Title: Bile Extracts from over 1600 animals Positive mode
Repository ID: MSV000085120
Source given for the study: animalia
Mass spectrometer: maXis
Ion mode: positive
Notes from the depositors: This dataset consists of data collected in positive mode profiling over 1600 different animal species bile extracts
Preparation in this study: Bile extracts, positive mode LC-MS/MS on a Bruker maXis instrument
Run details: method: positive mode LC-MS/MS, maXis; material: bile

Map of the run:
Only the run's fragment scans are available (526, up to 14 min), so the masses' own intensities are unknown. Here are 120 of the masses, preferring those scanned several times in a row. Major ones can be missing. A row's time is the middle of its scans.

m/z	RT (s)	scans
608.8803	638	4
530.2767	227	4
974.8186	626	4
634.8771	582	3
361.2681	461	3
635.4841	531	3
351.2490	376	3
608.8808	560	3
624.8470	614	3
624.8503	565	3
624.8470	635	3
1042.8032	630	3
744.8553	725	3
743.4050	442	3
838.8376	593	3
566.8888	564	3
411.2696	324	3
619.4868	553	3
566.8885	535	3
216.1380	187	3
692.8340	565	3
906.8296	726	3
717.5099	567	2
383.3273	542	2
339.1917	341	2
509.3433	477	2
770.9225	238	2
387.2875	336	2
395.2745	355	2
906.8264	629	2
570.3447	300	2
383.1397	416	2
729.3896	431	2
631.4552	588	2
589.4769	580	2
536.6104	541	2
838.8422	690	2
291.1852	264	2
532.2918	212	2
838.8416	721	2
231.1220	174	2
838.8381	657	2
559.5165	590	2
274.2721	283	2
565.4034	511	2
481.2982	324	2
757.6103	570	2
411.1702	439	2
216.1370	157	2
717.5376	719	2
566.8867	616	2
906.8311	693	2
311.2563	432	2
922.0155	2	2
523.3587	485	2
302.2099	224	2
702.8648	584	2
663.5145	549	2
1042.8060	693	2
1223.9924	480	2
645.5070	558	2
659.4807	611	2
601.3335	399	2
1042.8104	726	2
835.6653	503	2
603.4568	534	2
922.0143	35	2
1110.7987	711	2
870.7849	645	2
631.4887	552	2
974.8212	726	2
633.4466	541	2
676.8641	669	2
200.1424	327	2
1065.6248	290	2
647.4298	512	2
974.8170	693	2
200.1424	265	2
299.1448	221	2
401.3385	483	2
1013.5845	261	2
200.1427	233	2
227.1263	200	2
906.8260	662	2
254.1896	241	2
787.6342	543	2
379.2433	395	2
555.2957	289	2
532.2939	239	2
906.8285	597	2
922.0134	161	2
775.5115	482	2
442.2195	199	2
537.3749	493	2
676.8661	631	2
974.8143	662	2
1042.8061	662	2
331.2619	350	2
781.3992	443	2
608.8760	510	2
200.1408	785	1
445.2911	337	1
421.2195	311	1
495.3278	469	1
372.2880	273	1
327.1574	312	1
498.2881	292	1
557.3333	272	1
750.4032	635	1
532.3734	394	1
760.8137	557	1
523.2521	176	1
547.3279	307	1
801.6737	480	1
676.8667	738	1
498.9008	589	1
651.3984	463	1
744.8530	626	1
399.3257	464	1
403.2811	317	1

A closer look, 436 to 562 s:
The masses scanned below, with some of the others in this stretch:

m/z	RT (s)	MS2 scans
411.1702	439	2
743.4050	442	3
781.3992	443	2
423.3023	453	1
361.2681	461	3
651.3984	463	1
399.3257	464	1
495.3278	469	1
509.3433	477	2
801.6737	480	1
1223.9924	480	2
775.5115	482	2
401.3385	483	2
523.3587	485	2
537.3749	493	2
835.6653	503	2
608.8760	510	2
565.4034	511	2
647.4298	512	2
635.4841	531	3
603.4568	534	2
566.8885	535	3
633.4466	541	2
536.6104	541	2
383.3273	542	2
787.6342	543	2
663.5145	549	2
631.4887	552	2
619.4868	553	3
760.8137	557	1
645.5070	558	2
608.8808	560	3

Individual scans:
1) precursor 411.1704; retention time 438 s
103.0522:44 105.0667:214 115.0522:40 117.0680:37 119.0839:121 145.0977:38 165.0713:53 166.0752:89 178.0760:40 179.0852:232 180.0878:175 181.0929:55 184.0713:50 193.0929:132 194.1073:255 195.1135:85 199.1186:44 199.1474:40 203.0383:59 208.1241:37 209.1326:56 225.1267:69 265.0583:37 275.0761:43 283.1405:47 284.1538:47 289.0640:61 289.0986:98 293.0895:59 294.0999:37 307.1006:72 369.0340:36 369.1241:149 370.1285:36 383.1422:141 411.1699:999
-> The ion is C24H28O4P+. A better scan would help confirm this.

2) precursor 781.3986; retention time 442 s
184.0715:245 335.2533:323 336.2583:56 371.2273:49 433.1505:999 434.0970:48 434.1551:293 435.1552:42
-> Tentatively Isodecyl diphenyl phosphate, CC(C)CCCCCCCOP(=O)(Oc1ccccc1)Oc1ccccc1 or a related isomer (C22H31O4P, [2M+H]+). This ion alone may not settle the call. Estimated probability 0.68.

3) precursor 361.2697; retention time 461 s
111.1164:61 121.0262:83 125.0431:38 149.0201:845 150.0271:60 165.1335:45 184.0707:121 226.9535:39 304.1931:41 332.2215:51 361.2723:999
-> Best ion formula, uncertain: C23H37O3+. A better scan would help confirm this.

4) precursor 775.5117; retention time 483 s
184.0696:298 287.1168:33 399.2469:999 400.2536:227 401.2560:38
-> Best ion formula, uncertain: C46H72NaO8+. Estimated probability 0.74.

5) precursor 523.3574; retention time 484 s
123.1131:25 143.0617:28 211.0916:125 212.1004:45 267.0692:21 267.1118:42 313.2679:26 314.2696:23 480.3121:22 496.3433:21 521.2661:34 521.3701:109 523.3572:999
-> The ion is C28H52NaO7+. A better scan would help confirm this.

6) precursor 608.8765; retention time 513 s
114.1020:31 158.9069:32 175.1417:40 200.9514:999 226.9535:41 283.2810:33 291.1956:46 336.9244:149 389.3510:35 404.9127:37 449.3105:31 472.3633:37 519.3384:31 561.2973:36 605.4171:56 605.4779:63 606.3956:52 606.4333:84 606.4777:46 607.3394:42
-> Likely inorganic or metal-containing ion. Estimated probability 0.80.

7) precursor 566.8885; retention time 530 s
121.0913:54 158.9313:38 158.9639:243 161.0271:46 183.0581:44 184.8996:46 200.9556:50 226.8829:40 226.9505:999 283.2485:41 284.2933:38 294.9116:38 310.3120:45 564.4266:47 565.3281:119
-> Likely salt cluster ion. A better scan would help confirm this. Estimated probability 0.69.

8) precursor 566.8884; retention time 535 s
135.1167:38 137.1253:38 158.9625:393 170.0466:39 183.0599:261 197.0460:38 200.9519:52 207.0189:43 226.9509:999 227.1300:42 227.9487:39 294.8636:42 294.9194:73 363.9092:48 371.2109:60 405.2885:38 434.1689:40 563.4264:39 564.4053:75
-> Likely salt cluster ion. A better scan would help confirm this. Estimated probability 0.69.

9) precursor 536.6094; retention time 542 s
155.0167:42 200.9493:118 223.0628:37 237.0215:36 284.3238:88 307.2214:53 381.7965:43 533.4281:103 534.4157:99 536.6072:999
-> Best ion formula, uncertain: C37H78N+. A better scan would help confirm this.

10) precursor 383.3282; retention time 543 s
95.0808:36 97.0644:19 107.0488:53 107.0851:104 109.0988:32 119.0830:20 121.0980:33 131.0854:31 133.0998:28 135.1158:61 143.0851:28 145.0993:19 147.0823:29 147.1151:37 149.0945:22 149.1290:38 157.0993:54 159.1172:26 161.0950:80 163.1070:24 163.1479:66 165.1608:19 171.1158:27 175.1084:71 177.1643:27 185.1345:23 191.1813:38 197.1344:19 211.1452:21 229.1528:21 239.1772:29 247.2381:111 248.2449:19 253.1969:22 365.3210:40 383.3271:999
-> [M+H]+ of C27H42O; best candidate, uncertain: CC(C)CCCC(C)C1CCC2C3=CC=C4CC(=O)CCC4(C)C3CCC21C. Estimated probability 0.63.
Candidates for C27H42O [M+H]+, with the chance of each:
  CC(C)CCCC(C)C1CCC2C3=CC=C4CC(=O)CCC4(C)C3CCC21C: 63%
  3,5-cholestadien-7-one, CC(C)CCCC(C)C1CCC2C3C(=O)C=C4C=CCCC4(C)C3CCC12C: 10%
  not listed: 27%

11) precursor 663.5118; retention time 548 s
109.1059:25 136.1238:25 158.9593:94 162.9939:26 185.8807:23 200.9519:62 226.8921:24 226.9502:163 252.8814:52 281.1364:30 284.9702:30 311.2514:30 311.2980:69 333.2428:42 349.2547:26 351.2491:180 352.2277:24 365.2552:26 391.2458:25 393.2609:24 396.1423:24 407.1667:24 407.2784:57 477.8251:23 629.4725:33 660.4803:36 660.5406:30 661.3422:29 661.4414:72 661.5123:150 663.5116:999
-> Best ion formula, uncertain: C38H72NaO7+. A better scan would help confirm this.

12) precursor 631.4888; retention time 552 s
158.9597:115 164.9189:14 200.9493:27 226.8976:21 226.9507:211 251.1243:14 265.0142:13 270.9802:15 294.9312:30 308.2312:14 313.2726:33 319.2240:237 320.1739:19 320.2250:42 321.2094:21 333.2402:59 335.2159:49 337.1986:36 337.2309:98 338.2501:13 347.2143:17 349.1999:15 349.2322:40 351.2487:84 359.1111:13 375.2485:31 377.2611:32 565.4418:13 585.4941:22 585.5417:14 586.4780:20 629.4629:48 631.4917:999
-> Peaks explained: 351.2487 C19H36NaO4+, 349.2322 C19H34NaO4+, 335.2159 C18H32NaO4+. Best ion formula, uncertain: C37H68NaO6+.

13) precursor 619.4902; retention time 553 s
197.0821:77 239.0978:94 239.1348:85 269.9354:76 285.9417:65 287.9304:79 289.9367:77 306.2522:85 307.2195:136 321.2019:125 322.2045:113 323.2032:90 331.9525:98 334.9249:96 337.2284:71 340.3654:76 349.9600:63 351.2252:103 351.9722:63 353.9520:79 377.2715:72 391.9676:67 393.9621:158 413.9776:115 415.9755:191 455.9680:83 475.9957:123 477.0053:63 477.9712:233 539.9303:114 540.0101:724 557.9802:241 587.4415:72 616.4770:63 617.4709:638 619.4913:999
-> Best ion formula, uncertain: C38H67O6+. A better scan would help confirm this. Some main peaks are unassigned, so the spectrum may be mixed.

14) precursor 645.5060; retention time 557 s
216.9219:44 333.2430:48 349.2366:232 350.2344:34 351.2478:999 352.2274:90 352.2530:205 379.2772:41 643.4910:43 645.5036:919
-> Best ion formula, uncertain: C38H70NaO6+. A better scan would help confirm this. Estimated probability 0.75.

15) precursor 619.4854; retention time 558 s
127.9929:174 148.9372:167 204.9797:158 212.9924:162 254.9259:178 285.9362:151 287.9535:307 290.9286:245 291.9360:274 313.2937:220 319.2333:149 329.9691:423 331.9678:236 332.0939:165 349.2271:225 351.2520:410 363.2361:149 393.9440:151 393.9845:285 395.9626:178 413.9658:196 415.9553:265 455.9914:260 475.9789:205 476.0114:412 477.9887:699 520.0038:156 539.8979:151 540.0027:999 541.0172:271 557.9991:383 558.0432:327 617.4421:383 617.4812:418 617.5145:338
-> Best ion formula, uncertain: C38H67O6+. A better scan would help confirm this. Some main peaks are unassigned, so the spectrum may be mixed.

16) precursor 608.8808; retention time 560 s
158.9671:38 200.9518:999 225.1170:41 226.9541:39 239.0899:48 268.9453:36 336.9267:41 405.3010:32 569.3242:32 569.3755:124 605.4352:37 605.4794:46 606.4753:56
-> Likely inorganic or metal-containing ion. Estimated probability 0.80.

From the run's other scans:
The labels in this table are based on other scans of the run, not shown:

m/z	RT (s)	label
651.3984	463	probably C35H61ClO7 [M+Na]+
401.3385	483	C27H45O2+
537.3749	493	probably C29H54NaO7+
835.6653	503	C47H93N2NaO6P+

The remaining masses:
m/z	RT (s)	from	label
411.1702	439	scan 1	probably C24H28O4P+
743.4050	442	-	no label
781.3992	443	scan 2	tentatively Isodecyl diphenyl phosphate or an isomer, C22H31O4P [2M+H]+, usually a lab contaminant
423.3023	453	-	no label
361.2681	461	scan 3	tentatively C23H37O3+
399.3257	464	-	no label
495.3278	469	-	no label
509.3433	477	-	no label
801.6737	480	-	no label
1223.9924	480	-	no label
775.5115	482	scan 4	tentatively C46H72NaO8+
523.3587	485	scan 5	probably C28H52NaO7+
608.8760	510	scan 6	probably an inorganic or metal-containing ion
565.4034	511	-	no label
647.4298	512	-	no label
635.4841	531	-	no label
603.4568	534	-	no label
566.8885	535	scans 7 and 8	probably a salt cluster ion
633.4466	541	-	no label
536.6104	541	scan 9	tentatively C37H78N+
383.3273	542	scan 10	tentatively CC(C)CCCC(C)C1CCC2C3=CC=C4CC(=O)CCC4(C)C3CCC21C, C27H42O [M+H]+
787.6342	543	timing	probably [2M+Na]+ of the molecule that gives 383.3273 (C27H42O)
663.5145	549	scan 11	tentatively C38H72NaO7+
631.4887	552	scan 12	tentatively C37H68NaO6+
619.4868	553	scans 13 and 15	tentatively C38H67O6+ (the spectrum may be mixed)
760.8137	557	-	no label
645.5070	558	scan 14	tentatively C38H70NaO6+
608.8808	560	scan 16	probably an inorganic or metal-containing ion

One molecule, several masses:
- At 542 s, 2 masses probably come from one molecule, tentatively CC(C)CCCC(C)C1CCC2C3=CC=C4CC(=O)CCC4(C)C3CCC21C (C27H42O): 383.3273 [M+H]+ and 787.6342 [2M+Na]+.